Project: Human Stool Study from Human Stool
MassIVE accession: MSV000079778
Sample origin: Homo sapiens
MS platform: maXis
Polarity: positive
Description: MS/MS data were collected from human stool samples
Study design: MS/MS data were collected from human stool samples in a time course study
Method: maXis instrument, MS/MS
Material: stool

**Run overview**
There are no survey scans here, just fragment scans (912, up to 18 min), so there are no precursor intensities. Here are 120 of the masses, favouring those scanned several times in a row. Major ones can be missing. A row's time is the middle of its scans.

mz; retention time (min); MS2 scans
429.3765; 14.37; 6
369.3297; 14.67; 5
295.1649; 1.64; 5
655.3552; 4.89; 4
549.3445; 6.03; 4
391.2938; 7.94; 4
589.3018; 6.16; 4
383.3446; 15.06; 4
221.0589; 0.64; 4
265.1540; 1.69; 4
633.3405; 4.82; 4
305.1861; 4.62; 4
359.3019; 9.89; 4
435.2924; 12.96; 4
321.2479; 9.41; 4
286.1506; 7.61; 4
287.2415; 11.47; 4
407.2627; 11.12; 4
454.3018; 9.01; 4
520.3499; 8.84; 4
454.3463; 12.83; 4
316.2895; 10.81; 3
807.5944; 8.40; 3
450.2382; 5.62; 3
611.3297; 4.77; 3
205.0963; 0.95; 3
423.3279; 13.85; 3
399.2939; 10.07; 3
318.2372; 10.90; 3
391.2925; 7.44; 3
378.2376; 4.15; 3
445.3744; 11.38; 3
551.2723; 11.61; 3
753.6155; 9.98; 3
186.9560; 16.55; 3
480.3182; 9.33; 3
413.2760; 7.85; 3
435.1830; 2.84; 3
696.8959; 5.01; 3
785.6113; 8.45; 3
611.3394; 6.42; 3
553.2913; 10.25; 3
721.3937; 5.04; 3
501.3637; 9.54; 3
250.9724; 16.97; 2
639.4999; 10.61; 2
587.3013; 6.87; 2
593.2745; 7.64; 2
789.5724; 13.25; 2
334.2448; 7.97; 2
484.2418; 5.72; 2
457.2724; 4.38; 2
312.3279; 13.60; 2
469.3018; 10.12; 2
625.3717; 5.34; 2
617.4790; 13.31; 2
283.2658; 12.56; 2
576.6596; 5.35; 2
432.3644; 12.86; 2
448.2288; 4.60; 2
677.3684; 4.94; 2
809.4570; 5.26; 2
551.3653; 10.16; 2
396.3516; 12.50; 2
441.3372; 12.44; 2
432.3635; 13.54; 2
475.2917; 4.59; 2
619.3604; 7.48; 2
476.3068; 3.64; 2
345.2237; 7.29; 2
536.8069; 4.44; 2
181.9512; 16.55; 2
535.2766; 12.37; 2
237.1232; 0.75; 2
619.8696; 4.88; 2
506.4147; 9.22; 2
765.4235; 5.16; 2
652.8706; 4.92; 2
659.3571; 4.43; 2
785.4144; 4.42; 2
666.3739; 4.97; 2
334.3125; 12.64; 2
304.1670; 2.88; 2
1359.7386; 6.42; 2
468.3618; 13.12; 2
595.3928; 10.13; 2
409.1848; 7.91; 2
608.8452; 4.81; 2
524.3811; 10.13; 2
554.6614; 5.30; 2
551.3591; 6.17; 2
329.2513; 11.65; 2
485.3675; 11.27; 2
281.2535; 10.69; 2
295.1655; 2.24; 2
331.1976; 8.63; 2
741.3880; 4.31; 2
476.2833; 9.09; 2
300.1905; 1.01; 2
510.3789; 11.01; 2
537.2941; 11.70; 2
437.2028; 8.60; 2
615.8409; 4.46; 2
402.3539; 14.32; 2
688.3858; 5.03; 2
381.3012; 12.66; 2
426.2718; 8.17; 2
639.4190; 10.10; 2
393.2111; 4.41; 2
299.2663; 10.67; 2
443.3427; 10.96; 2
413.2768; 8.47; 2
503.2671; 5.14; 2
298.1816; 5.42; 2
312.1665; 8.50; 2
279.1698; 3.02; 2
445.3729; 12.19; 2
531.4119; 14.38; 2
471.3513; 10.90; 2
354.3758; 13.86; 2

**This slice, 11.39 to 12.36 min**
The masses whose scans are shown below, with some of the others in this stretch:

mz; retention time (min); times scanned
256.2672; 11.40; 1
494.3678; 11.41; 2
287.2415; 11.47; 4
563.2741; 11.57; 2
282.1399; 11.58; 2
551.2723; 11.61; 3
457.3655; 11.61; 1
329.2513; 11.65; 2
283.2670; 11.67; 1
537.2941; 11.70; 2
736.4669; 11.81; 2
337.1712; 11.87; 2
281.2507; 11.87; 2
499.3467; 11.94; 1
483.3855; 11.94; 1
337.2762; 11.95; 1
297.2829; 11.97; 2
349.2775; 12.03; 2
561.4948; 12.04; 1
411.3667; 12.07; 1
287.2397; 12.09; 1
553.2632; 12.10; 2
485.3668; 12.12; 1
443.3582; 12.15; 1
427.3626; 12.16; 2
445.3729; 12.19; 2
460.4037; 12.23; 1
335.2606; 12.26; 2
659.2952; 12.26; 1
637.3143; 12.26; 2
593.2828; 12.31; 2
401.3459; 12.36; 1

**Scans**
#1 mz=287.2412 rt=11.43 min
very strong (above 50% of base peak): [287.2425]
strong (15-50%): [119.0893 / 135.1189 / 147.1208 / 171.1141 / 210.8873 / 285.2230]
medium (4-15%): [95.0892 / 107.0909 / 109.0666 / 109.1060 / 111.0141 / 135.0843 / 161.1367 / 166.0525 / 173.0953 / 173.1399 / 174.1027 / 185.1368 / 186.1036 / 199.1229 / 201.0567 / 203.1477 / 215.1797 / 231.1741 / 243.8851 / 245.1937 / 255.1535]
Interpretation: Precursor loses C3H6 to 245.1937. Low-mass fragments fit 109.0666 C7H9O+.

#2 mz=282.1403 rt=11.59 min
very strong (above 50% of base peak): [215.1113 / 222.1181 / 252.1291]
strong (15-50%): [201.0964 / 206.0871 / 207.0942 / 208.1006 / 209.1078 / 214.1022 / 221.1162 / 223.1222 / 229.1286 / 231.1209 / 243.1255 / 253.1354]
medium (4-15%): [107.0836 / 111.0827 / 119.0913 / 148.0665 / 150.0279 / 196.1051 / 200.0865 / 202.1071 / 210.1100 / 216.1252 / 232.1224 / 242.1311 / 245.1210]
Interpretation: Precursor loses CH2O to 252.1291, C2H4O2 to 222.1181.

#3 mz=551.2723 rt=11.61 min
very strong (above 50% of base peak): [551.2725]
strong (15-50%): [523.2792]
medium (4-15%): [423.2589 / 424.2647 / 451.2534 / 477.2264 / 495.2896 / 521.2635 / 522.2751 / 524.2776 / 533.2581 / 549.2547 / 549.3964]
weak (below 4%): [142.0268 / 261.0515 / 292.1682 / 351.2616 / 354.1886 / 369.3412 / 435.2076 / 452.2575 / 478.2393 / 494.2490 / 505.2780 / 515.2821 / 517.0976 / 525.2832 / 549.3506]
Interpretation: Precursor loses H2O to 533.2581, CO to 523.2792, CH2O to 521.2635.

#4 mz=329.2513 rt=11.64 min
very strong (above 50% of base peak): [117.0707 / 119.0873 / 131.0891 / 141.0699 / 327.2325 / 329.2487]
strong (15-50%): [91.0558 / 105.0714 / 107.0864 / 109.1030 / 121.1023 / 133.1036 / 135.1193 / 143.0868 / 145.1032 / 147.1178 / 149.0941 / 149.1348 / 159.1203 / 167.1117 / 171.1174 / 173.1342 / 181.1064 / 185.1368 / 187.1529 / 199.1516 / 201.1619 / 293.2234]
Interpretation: Best ion formula, uncertain: C22H33O2+. This scan alone may not settle the call.

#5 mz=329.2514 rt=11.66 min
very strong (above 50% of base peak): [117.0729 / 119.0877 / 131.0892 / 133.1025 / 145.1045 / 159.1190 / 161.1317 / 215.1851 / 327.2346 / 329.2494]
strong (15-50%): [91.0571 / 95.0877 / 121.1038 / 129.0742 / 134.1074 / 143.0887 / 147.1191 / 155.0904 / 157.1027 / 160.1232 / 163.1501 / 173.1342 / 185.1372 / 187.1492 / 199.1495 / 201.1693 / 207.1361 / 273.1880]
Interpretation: Best ion formula, uncertain: C22H33O2+. This scan alone may not settle the call. Much of the strong signal is not assigned to this ion.

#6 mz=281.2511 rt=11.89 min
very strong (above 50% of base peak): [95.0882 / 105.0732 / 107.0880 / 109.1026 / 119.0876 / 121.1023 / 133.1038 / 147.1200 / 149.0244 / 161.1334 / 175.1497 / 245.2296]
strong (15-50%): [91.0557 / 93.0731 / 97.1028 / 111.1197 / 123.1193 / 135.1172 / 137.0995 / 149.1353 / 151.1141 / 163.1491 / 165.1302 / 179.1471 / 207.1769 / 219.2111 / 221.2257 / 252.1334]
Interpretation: Precursor loses 2 H2O to 245.2296. Low-mass fragments fit 163.1491 C12H19+, 121.1023 C9H13+, 109.1026 C8H13+, 97.1028 C7H13+.

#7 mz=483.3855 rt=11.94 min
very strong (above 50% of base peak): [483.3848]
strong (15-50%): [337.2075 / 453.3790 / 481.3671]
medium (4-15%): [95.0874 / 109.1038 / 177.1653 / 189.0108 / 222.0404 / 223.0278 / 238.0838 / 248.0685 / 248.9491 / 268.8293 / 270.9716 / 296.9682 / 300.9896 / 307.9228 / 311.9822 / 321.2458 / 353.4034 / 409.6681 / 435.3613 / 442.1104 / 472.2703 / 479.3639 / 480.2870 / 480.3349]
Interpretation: Precursor loses CH2O to 453.3790. Low-mass fragments fit 95.0874 C7H11+.

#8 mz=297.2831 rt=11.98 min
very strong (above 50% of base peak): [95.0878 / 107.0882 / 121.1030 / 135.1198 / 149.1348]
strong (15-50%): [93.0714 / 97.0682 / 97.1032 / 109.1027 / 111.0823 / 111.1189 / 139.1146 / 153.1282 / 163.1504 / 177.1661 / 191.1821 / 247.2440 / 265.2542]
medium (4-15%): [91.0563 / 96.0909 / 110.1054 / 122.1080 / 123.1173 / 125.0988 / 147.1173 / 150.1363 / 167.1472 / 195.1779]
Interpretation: Low-mass fragments fit 111.0823 C7H11O+, 109.1027 C8H13+, 93.0714 C7H9+.

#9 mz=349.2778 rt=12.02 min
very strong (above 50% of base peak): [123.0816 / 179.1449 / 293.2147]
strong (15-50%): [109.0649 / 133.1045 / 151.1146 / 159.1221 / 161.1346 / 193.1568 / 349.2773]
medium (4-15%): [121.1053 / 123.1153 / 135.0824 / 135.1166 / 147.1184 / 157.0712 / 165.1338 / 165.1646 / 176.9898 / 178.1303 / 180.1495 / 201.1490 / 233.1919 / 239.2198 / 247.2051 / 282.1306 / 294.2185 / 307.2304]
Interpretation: C22H37O3+; most likely C22H36O3 as [M+H]+. No structure assigned. This scan alone may not settle the call. (p = 0.88).
Possible structures for C22H36O3 [M+H]+ (probability):
12,15-Epoxy-13,14-dimethyleicosa-10,12,14-trienoic acid, CCCCCc1oc(C=CCCCCCCCCC(=O)O)c(C)c1C, p=0.45
10-(4-octylfuran-3-yl)dec-8-enoic acid, CCCCCCCCc1cocc1CC=CCCCCCCC(=O)O, p=0.04
none of these, p=0.51
Assigned peaks:
109.0649 C7H9O+
123.0816 C8H11O+
123.1153 C9H15+
135.1166 C10H15+
147.1184 C11H15+
165.1646 C12H21+
179.1449 C12H19O+
193.1568 C13H21O+
201.1490 C11H21O3+
233.1919 C16H25O+
247.2051 C17H27O+
293.2147 C18H29O3+ (loss of C4H8)
307.2304 C19H31O3+ (loss of C3H6)
349.2773 precursor

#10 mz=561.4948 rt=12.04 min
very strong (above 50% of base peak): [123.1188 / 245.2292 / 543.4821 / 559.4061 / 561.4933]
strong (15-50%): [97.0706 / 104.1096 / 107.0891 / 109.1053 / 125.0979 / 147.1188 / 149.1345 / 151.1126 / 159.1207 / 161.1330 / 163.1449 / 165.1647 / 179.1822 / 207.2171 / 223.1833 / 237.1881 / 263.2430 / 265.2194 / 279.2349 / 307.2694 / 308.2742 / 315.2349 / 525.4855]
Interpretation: Precursor loses H2O to 543.4821. Low-mass fragments fit 165.1647 C12H21+, 125.0979 C8H13O+, 123.1188 C9H15+.

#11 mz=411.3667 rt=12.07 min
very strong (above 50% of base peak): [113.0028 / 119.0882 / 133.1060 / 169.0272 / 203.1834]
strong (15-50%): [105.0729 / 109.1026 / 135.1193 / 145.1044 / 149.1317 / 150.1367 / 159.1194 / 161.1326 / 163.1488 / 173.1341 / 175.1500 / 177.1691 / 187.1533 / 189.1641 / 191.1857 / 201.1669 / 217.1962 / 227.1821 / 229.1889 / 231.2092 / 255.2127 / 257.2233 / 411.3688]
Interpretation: Composition C29H47O+; not identified further. This scan alone may not settle the call. Much of the strong signal is not assigned to this ion.

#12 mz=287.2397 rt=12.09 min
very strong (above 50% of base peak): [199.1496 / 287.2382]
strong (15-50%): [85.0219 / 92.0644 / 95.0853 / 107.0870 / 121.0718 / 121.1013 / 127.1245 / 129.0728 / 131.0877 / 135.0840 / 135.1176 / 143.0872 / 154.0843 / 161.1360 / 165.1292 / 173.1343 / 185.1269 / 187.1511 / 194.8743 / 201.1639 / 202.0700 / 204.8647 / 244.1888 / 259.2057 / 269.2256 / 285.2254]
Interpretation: Composition C20H31O+; not identified further. This scan alone may not settle the call. Much of the strong signal is not assigned to this ion.

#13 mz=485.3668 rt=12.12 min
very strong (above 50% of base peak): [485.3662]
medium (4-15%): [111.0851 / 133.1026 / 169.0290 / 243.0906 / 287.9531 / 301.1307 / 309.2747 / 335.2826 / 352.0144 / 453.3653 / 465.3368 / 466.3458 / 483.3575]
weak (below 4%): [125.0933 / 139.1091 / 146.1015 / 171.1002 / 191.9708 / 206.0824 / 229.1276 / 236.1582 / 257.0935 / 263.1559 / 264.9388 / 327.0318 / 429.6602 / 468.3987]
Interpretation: Best ion formula, uncertain: C31H49O4+. This scan alone may not settle the call.

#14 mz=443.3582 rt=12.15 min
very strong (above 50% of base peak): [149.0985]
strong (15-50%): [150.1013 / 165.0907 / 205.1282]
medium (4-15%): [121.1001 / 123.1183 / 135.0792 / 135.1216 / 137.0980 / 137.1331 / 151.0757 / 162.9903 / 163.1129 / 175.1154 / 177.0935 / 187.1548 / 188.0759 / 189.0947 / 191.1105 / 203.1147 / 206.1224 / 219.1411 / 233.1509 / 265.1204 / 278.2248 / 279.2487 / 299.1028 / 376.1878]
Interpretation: Low-mass fragments fit 137.1331 C10H17+, 137.0980 C9H13O+, 123.1183 C9H15+.

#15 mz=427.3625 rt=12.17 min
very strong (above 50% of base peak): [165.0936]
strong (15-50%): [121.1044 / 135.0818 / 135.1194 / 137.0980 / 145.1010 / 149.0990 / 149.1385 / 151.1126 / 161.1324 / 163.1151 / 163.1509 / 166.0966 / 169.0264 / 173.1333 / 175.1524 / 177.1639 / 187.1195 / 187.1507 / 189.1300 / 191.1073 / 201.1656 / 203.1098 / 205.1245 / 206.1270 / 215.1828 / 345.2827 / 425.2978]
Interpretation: Low-mass fragments fit 149.1385 C5H17N4O+, 137.0980 C9H13O+.

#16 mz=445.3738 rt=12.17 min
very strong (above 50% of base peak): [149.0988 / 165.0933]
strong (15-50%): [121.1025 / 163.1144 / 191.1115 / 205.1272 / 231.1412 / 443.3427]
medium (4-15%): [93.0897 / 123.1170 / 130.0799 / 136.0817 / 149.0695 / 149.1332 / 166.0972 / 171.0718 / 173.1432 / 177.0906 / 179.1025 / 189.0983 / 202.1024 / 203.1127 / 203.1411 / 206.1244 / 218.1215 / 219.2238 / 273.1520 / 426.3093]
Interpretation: Low-mass fragments fit 149.1332 C11H17+, 121.1025 C9H13+.

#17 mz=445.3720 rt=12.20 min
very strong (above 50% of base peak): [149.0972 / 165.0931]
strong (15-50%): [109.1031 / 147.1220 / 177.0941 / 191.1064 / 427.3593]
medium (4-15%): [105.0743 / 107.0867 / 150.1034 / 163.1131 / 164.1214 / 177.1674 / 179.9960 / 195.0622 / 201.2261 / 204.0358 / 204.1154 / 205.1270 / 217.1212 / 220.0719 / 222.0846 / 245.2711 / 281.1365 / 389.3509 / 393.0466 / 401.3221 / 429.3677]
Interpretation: Best ion formula, uncertain: C29H49O3+. This scan alone may not settle the call. (p = 0.86).
Assigned peaks:
107.0867 C8H11+
109.1031 C8H13+
149.0972 C10H13O+
163.1131 C11H15O+
191.1064 C12H15O2+
217.1212 C14H17O2+
427.3593 C29H47O2+ (loss of H2O)

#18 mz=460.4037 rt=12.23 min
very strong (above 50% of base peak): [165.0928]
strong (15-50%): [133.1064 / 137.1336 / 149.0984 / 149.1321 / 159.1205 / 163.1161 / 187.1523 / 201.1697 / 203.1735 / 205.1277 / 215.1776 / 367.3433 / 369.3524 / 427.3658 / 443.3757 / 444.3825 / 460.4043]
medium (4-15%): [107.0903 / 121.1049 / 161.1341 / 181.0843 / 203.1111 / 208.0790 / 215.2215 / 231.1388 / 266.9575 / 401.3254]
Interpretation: Precursor loses NH3 to 443.3757. Low-mass fragments fit 137.1336 C10H17+. Tentative formulas, best first: C26H54NO5+ 0.15.

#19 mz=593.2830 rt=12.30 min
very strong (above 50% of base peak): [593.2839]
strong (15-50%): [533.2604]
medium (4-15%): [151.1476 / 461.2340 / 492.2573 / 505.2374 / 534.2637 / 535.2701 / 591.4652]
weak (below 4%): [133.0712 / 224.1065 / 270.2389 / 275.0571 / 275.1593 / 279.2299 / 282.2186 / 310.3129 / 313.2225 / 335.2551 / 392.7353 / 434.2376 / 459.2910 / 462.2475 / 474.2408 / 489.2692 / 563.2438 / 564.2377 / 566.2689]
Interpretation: Precursor loses HCN to 566.2689, C2H4O2 to 533.2604.

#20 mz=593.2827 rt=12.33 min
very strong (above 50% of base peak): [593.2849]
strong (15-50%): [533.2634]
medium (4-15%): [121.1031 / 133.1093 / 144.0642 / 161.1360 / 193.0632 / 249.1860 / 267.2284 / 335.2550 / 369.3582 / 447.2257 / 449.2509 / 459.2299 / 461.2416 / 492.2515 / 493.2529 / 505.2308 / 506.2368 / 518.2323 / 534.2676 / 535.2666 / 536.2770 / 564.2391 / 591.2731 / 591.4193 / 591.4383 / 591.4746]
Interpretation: Precursor loses C2H4O2 to 533.2634, C5H8O4 to 461.2416, C6H10O4 to 447.2257. Low-mass fragments fit 121.1031 C9H13+.

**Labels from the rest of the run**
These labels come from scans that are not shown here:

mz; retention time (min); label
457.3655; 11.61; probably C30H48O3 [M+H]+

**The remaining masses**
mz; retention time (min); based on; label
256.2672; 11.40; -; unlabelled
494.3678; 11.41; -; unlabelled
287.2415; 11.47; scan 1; unlabelled
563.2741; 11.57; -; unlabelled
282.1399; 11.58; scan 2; unlabelled
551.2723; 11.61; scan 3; unlabelled
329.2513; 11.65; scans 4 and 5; tentatively C22H33O2+
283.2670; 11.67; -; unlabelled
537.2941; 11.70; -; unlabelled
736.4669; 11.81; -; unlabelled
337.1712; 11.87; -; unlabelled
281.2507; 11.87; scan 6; unlabelled
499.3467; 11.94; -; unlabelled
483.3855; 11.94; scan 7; unlabelled
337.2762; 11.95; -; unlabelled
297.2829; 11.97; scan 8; unlabelled
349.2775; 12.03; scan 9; probably C22H36O3 [M+H]+
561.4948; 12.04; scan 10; unlabelled
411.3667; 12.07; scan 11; probably C29H47O+ (the spectrum may be mixed)
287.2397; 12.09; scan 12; probably C20H31O+ (the spectrum may be mixed)
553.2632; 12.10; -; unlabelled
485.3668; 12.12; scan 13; tentatively C31H49O4+
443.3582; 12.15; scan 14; unlabelled
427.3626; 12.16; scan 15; unlabelled
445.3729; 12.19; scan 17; tentatively C29H49O3+
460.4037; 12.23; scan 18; unlabelled
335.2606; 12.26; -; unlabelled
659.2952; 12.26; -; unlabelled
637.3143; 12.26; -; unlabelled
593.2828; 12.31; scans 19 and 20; unlabelled
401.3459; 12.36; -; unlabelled